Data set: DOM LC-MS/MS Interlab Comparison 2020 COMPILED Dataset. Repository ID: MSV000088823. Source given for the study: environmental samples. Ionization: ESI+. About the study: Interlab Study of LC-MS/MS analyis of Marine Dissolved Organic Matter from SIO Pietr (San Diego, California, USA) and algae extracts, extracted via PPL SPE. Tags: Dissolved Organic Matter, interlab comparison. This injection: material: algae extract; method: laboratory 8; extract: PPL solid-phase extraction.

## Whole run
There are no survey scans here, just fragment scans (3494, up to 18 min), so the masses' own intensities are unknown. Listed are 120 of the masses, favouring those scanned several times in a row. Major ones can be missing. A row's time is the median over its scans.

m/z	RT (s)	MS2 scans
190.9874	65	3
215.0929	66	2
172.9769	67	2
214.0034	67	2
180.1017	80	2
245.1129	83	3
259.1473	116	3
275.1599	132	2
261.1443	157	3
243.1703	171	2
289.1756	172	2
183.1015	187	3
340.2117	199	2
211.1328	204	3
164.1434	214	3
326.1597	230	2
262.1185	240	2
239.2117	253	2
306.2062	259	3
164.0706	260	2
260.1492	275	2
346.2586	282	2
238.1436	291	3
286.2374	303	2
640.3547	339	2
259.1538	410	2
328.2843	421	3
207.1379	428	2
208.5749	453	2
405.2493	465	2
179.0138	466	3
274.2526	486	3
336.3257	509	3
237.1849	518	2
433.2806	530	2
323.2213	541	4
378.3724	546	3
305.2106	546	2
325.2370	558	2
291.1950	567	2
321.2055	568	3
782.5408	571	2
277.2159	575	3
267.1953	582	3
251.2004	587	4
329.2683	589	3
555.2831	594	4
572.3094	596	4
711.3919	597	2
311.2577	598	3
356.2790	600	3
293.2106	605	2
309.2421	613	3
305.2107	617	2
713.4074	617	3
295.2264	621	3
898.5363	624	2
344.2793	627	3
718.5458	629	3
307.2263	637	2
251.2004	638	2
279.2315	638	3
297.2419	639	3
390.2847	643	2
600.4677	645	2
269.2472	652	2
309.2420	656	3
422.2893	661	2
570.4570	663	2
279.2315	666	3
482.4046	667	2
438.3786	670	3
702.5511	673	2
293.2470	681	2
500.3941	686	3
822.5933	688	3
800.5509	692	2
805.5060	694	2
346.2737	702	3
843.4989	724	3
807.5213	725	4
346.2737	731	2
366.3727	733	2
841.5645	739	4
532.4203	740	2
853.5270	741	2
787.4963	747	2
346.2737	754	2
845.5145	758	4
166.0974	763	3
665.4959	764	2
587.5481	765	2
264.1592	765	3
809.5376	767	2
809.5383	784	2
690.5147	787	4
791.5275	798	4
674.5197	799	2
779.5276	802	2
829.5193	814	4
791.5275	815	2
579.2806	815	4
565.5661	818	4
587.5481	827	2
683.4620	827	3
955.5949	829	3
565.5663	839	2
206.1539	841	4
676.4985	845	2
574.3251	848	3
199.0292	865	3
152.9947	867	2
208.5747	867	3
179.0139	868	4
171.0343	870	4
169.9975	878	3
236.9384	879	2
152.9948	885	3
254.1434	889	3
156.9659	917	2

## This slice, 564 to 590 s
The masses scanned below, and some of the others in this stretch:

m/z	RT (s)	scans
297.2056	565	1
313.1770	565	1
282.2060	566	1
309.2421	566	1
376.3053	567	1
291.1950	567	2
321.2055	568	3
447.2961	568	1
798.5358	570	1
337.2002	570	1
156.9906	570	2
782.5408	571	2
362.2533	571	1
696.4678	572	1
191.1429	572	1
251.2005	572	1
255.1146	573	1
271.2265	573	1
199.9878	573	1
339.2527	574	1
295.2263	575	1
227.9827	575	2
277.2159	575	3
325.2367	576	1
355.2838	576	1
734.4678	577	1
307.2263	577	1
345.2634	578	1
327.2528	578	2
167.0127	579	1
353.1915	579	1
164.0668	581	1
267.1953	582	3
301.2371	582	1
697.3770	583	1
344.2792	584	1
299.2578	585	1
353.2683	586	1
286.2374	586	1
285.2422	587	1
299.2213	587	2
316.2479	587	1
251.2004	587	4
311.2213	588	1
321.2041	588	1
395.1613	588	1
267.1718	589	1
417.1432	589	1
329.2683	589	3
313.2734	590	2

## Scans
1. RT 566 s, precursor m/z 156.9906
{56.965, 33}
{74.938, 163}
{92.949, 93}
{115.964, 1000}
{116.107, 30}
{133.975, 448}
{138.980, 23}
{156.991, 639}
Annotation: Reads as inorganic or metal-containing ion. (p = 0.80)

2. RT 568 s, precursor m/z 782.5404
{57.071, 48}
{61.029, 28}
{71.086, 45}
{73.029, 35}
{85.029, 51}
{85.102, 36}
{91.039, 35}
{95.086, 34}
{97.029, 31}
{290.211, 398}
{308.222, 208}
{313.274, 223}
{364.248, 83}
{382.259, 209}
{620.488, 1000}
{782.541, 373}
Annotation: Mass differences fit C6H10O5 to 620.488. Fragments with one fitting formula: 85.029 C4H5O2+.

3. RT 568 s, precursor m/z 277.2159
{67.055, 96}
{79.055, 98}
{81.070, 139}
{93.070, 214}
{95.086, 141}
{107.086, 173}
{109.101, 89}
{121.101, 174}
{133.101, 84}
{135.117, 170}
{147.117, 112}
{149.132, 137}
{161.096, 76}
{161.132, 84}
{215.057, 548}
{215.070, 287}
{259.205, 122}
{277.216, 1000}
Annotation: Ion formula C18H29O2+; adduct and structure open. (p = 1.00).
Peak formulas, by exact mass:
- 67.055 = C5H7+
- 79.055 = C6H7+
- 81.070 = C6H9+
- 93.070 = C7H9+
- 95.086 = C7H11+
- 107.086 = C8H11+
- 109.101 = C8H13+
- 121.101 = C9H13+
- 133.101 = C10H13+
- 135.117 = C10H15+
- 147.117 = C11H15+
- 149.132 = C11H17+
- 161.096 = C11H13O+
- 161.132 = C12H17+
- 259.205 = C18H27O+ (H2O lost)
- 277.216 = C18H29O2+ precursor

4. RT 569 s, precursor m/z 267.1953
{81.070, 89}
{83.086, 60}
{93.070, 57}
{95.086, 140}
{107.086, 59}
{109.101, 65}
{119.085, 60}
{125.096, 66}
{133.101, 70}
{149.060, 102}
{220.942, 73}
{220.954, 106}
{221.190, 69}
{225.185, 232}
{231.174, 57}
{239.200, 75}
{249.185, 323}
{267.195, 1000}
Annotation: Ion formula C16H27O3+; adduct and structure open. (p = 0.99).
Peak formulas, by exact mass:
- 81.070 = C6H9+
- 83.086 = C6H11+
- 93.070 = C7H9+
- 95.086 = C7H11+
- 107.086 = C8H11+
- 109.101 = C8H13+
- 119.085 = C9H11+
- 125.096 = C8H13O+
- 133.101 = C10H13+
- 221.190 = C15H25O+ (CH2O2 lost)
- 225.185 = C14H25O2+ (C2H2O lost)
- 239.200 = C15H27O2+ (CO lost)
- 249.185 = C16H25O2+ (H2O lost)
- 267.195 = C16H27O3+ precursor

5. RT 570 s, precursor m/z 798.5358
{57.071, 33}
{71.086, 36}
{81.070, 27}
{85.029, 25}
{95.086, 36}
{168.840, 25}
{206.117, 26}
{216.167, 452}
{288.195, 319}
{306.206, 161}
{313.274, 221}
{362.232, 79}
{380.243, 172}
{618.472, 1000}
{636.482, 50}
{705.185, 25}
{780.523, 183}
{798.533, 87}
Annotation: Ion formula probably C43H76NO12+. (p = 0.68).
Peak formulas, by exact mass:
- 288.195 = C18H26NO2+
- 306.206 = C18H28NO3+
- 313.274 = C19H37O3+
- 798.533 = C43H76NO12+ precursor

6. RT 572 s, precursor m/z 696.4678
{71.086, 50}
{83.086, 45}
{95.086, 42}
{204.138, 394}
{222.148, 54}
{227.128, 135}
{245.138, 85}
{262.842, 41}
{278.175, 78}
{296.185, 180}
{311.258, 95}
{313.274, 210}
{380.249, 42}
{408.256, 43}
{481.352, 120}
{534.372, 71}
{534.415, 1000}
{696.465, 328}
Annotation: Ion formula probably C38H66NO10+. (p = 0.53).
Peak formulas, by exact mass:
- 71.086 = C5H11+
- 83.086 = C6H11+
- 95.086 = C7H11+
- 204.138 = C13H18NO+
- 227.128 = C12H19O4+
- 245.138 = C12H21O5+
- 278.175 = C16H24NO3+
- 296.185 = C16H26NO4+
- 311.258 = C19H35O3+
- 313.274 = C19H37O3+
- 481.352 = C28H49O6+
- 534.415 = C32H56NO5+
- 696.465 = C38H66NO10+ precursor

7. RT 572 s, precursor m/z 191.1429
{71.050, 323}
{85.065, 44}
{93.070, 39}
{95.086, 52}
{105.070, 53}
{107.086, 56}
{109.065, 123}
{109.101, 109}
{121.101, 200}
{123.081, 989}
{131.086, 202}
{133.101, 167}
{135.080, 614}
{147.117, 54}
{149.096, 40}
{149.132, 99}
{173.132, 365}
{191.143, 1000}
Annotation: Ion formula C13H19O+; adduct and structure open. (p = 1.00).
Possible structures for C13H18O [M+H]+ (probability):
- 4-(2,6,6-trimethylcyclohex-2-en-1-ylidene)but-3-en-2-one, CC(=O)C=C=C1C(C)=CCCC1(C)C: 0.06
- 4-(6,6-dimethyl-2-bicyclo[3.1.1]hept-2-enyl)but-3-en-2-one, CC(=O)C=CC1=CCC2CC1C2(C)C: 0.04
- none of these: 0.90
Peak formulas, by exact mass:
- 71.050 = C4H7O+
- 85.065 = C5H9O+
- 95.086 = C7H11+ (C6H8O lost)
- 105.070 = C8H9+ (C5H10O lost)
- 107.086 = C8H11+ (C5H8O lost)
- 109.065 = C7H9O+ (C6H10 lost)
- 109.101 = C8H13+ (C5H6O lost)
- 121.101 = C9H13+ (C4H6O lost)
- 123.081 = C8H11O+ (C5H8 lost)
- 131.086 = C10H11+ (C3H8O lost)
- 133.101 = C10H13+ (C3H6O lost)
- 135.080 = C9H11O+ (C4H8 lost)
- 147.117 = C11H15+ (C2H4O lost)
- 149.096 = C10H13O+ (C3H6 lost)
- 149.132 = C11H17+ (C2H2O lost)
- 173.132 = C13H17+ (H2O lost)
- 191.143 = C13H19O+ precursor

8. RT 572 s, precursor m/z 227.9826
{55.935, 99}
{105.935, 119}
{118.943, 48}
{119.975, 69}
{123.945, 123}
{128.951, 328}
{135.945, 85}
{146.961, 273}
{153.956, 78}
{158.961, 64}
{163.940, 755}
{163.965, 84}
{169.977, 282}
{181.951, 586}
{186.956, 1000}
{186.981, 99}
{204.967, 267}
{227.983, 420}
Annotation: Reads as inorganic or metal-containing ion. (p = 0.80)

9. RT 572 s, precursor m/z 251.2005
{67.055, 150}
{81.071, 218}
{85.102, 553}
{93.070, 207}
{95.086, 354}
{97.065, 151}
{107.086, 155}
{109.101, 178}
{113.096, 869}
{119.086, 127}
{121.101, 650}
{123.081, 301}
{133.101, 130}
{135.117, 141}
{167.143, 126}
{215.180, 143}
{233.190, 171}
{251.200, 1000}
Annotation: Ion formula C16H27O2+; adduct and structure open. (p = 1.00).
Peak formulas, by exact mass:
- 67.055 = C5H7+
- 81.071 = C6H9+
- 85.102 = C6H13+
- 93.070 = C7H9+
- 95.086 = C7H11+
- 97.065 = C6H9O+
- 107.086 = C8H11+
- 109.101 = C8H13+
- 113.096 = C7H13O+
- 119.086 = C9H11+
- 121.101 = C9H13+
- 123.081 = C8H11O+
- 133.101 = C10H13+
- 135.117 = C10H15+
- 167.143 = C11H19O+ (C5H8O lost)
- 215.180 = C16H23+ (2 H2O lost)
- 233.190 = C16H25O+ (H2O lost)
- 251.200 = C16H27O2+ precursor

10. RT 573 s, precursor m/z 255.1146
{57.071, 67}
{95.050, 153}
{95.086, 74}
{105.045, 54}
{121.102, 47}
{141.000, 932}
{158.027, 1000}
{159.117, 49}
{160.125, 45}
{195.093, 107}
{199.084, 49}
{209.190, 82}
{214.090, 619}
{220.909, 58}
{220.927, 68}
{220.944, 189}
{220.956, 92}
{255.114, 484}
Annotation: Ion formula probably C14H20ClO2+. A better scan would help confirm this. Much of the strong signal is not assigned to this ion.

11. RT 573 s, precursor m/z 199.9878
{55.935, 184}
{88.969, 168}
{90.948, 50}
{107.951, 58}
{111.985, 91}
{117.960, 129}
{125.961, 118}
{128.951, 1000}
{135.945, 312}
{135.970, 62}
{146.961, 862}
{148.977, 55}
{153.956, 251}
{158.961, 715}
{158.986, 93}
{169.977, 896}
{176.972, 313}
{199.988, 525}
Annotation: Reads as inorganic or metal-containing ion. (p = 0.80)

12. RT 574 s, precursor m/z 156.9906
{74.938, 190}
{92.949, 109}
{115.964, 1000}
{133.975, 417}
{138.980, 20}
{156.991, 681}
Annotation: Reads as inorganic or metal-containing ion. (p = 0.80)

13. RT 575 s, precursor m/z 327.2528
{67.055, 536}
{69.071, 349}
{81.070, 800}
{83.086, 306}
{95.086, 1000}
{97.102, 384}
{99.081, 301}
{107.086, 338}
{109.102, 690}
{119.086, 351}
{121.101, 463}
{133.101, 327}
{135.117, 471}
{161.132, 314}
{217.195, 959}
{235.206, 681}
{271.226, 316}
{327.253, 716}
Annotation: Ion formula C19H35O4+; adduct and structure open. (p = 1.00).
Peak formulas, by exact mass:
- 67.055 = C5H7+
- 69.071 = C5H9+
- 81.070 = C6H9+
- 83.086 = C6H11+
- 95.086 = C7H11+
- 97.102 = C7H13+
- 99.081 = C6H11O+
- 107.086 = C8H11+
- 109.102 = C8H13+
- 119.086 = C9H11+
- 121.101 = C9H13+
- 133.101 = C10H13+
- 135.117 = C10H15+
- 161.132 = C12H17+
- 217.195 = C16H25+
- 235.206 = C16H27O+ (C3H8O3 lost)
- 271.226 = C16H31O3+ (C3H4O lost)
- 327.253 = C19H35O4+ precursor

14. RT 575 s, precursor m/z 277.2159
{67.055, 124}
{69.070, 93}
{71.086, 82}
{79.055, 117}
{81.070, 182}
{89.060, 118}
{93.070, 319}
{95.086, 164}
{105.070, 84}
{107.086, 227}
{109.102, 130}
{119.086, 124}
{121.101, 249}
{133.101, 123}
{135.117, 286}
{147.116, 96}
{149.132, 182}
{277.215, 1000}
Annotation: Ranked ion formulas (unconfirmed): C18H29O2+, score 0.91. Assuming C18H29O2+: fragment formulas: 149.132 C11H17+, 147.116 C11H15+, 135.117 C10H15+, 133.101 C10H13+, 121.101 C9H13+, 119.086 C9H11+, 109.102 C8H13+, 107.086 C8H11+, 105.070 C8H9+, 95.086 C7H11+, 93.070 C7H9+, 81.070 C6H9+, 79.055 C6H7+, 71.086 C5H11+, 69.070 C5H9+, 67.055 C5H7+.

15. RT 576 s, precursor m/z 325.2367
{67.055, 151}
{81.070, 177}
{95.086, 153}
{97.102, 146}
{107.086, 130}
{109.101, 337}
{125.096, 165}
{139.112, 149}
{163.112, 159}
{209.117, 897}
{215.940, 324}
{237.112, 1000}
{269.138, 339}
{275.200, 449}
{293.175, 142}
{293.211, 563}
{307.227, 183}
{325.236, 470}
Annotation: Likely formula C19H32O4 ([M+H]+, ion C19H33O4+). (p = 0.76).
Peak formulas, by exact mass:
- 67.055 = C5H7+
- 81.070 = C6H9+
- 95.086 = C7H11+
- 97.102 = C7H13+
- 107.086 = C8H11+
- 109.101 = C8H13+
- 125.096 = C8H13O+
- 139.112 = C9H15O+
- 163.112 = C11H15O+
- 209.117 = C12H17O3+
- 275.200 = C18H27O2+
- 307.227 = C19H31O3+ (H2O lost)
- 325.236 = C19H33O4+ precursor

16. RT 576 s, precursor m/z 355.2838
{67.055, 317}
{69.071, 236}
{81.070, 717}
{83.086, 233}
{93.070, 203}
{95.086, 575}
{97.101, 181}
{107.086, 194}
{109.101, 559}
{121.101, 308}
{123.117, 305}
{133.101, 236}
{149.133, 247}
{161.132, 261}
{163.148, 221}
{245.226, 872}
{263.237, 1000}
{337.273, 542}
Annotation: Likely formula C21H38O4 ([M+H]+, ion C21H39O4+). (p = 0.96).
Peak formulas, by exact mass:
- 67.055 = C5H7+
- 69.071 = C5H9+
- 81.070 = C6H9+
- 83.086 = C6H11+
- 93.070 = C7H9+
- 95.086 = C7H11+
- 97.101 = C7H13+
- 107.086 = C8H11+
- 109.101 = C8H13+
- 121.101 = C9H13+
- 123.117 = C9H15+
- 133.101 = C10H13+
- 149.133 = C11H17+
- 161.132 = C12H17+
- 163.148 = C12H19+
- 245.226 = C18H29+
- 263.237 = C18H31O+ (C3H8O3 lost)
- 337.273 = C21H37O3+ (H2O lost)

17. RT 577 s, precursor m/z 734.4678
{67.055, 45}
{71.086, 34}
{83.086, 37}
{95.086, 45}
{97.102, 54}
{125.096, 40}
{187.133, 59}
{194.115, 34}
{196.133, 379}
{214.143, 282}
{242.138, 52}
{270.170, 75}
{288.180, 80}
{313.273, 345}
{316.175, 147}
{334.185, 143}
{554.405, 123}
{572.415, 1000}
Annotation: Likely formula C37H67NO13 ([M+H]+, ion C37H68NO13+). (p = 0.90).
Peak formulas, by exact mass:
- 67.055 = C5H7+
- 95.086 = C7H11+
- 97.102 = C7H13+
- 125.096 = C8H13O+
- 187.133 = C10H19O3+
- 196.133 = C11H18NO2+
- 214.143 = C11H20NO3+
- 242.138 = C12H20NO4+
- 270.170 = C14H24NO4+
- 313.273 = C19H37O3+
- 554.405 = C31H56NO7+
- 572.415 = C31H58NO8+

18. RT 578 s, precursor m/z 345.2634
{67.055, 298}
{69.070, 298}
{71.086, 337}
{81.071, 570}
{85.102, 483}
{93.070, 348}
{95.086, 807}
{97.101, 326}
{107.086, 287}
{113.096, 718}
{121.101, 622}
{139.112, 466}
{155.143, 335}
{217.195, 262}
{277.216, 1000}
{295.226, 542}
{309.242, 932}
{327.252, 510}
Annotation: Tentatively the lipid FA 18:1;O3 methyl ester (C19H36O5, [M+H]+). (p = 0.52).
Peak formulas, by exact mass:
- 67.055 = C5H7+
- 69.070 = C5H9+
- 71.086 = C5H11+
- 81.071 = C6H9+
- 85.102 = C6H13+
- 93.070 = C7H9+
- 95.086 = C7H11+
- 97.101 = C7H13+
- 107.086 = C8H11+
- 113.096 = C7H13O+
- 121.101 = C9H13+
- 139.112 = C9H15O+
- 155.143 = C10H19O+
- 217.195 = C16H25+
- 277.216 = C18H29O2+
- 309.242 = C19H33O3+ (2 H2O lost)

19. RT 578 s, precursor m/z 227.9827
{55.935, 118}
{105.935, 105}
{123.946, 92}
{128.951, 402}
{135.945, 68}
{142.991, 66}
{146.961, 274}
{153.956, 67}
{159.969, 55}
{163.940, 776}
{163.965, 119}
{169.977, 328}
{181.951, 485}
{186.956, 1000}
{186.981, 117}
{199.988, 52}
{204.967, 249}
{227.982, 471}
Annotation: Reads as inorganic or metal-containing ion. (p = 0.80)

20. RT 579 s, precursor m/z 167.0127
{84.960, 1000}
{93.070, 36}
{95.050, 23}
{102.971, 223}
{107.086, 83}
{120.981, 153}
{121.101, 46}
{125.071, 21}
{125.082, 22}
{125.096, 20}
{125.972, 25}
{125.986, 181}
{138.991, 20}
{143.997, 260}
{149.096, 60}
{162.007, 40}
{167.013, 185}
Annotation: Reads as inorganic or metal-containing ion. (p = 0.80)

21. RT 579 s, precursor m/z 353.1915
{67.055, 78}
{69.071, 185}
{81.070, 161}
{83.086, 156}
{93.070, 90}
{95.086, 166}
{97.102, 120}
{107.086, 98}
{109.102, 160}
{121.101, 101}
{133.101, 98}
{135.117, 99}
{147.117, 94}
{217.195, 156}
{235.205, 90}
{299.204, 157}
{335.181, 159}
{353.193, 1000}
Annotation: Mass differences fit H2O to 335.181. Fragments with one fitting formula: 135.117 C10H15+, 133.101 C10H13+, 121.101 C9H13+, 109.102 C8H13+, 107.086 C8H11+, 97.102 C7H13+, 95.086 C7H11+, 93.070 C7H9+, 81.070 C6H9+, 67.055 C5H7+.

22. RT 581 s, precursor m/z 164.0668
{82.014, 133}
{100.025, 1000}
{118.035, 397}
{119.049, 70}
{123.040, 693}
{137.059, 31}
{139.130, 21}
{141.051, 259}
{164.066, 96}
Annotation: Likely magnesium adduct ion: MgC6H10N3O+. (p = 0.56)

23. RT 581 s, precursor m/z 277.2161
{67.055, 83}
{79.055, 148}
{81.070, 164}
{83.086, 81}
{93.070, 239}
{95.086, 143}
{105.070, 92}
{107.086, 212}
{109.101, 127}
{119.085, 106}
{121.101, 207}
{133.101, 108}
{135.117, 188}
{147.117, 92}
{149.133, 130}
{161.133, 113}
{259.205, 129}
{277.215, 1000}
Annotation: Mass differences fit H2O to 259.205. Ranked ion formulas (unconfirmed): C18H29O2+, score 0.92. Assuming C18H29O2+: peaks explained: 259.205 C18H27O+, 161.133 C12H17+, 149.133 C11H17+, 147.117 C11H15+, 135.117 C10H15+, 133.101 C10H13+, 121.101 C9H13+, 119.085 C9H11+, 109.101 C8H13+, 107.086 C8H11+, 105.070 C8H9+, 95.086 C7H11+, 93.070 C7H9+, 83.086 C6H11+, 81.070 C6H9+, 79.055 C6H7+, 67.055 C5H7+.

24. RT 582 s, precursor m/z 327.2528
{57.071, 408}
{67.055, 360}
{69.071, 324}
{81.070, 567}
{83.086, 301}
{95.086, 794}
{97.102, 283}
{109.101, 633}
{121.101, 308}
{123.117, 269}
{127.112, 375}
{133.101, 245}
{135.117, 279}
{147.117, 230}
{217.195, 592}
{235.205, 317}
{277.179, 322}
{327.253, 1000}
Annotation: Tentatively the lipid MG 16:2 (C19H34O4, [M+H]+). (p = 0.66).
Peak formulas, by exact mass:
- 57.071 = C4H9+
- 67.055 = C5H7+
- 69.071 = C5H9+
- 81.070 = C6H9+
- 83.086 = C6H11+
- 95.086 = C7H11+
- 97.102 = C7H13+
- 109.101 = C8H13+
- 121.101 = C9H13+
- 123.117 = C9H15+
- 127.112 = C8H15O+
- 133.101 = C10H13+
- 135.117 = C10H15+
- 147.117 = C11H15+
- 217.195 = C16H25+
- 235.205 = C16H27O+ (C3H8O3 lost)
- 327.253 = C19H35O4+ precursor

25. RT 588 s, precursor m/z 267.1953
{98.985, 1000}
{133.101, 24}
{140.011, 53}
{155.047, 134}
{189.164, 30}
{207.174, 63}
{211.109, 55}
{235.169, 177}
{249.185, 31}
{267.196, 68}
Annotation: Ion formula C16H27O3+; adduct and structure open. A better scan would help confirm this. Much of the strong signal is not assigned to this ion.

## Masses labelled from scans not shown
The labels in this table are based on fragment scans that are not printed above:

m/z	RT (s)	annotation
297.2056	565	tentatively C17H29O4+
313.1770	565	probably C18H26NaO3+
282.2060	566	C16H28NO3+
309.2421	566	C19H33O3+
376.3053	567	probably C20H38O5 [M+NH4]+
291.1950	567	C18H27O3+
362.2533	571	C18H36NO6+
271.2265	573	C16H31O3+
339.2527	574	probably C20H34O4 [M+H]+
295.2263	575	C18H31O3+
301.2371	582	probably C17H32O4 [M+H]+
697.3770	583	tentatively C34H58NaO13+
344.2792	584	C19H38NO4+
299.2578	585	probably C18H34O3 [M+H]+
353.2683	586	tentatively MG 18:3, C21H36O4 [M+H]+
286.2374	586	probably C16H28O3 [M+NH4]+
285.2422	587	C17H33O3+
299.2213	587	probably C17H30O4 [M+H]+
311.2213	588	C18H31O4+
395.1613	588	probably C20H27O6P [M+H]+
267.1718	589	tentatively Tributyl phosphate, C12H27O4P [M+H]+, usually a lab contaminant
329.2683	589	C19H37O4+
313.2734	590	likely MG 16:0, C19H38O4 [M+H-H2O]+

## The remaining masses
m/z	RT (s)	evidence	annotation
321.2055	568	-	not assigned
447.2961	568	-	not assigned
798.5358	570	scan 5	tentatively C43H76NO12+
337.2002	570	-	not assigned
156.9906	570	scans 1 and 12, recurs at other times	probably an inorganic or metal-containing ion (perhaps background, or a peak's tail)
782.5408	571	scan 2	not assigned
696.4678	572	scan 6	tentatively C38H66NO10+
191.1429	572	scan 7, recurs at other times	C13H19O+ (perhaps background, or a peak's tail)
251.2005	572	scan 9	C16H27O2+
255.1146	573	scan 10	tentatively C14H20ClO2+ (the spectrum may be mixed)
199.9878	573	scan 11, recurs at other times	probably an inorganic or metal-containing ion (perhaps background, or a peak's tail)
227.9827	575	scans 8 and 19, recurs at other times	probably an inorganic or metal-containing ion (perhaps background, or a peak's tail)
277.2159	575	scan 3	C18H29O2+
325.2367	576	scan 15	probably C19H32O4 [M+H]+
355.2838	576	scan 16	probably C21H38O4 [M+H]+
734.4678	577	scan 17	probably C37H67NO13 [M+H]+
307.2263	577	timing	probably [M+H-H2O]+ of the molecule that gives 325.2367 (C19H32O4)
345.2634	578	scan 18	tentatively FA 18:1;O3 methyl ester, C19H36O5 [M+H]+
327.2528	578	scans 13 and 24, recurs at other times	tentatively MG 16:2, C19H34O4 [M+H]+ (perhaps background, or a peak's tail)
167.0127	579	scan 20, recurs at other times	probably an inorganic or metal-containing ion (perhaps background, or a peak's tail)
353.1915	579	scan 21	not assigned
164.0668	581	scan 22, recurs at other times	probably a magnesium adduct ion (perhaps background, or a peak's tail)
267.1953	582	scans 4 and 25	C16H27O3+
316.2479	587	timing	probably [M+NH4]+ of the molecule that gives 299.2213 (C17H30O4)
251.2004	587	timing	probably [M+H-H2O]+ of the molecule that gives 286.2374 (C16H28O3)
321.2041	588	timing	probably [M+Na]+ of the molecule that gives 299.2213 (C17H30O4)
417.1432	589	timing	probably [M+Na]+ of the molecule that gives 395.1613 (C20H27O6P)

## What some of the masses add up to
- At 576 s, 2 masses probably come from one molecule, C19H32O4: 325.2367 [M+H]+ and 307.2263 [M+H-H2O]+.
- At 586 s, 2 masses probably come from one molecule, C16H28O3: 286.2374 [M+NH4]+ and 251.2004 [M+H-H2O]+.
- At 587 s, 3 masses probably come from one molecule, C17H30O4: 299.2213 [M+H]+, 321.2041 [M+Na]+ and 316.2479 [M+NH4]+.
- At 588 s, 2 masses probably come from one molecule, C20H27O6P: 395.1613 [M+H]+ and 417.1432 [M+Na]+.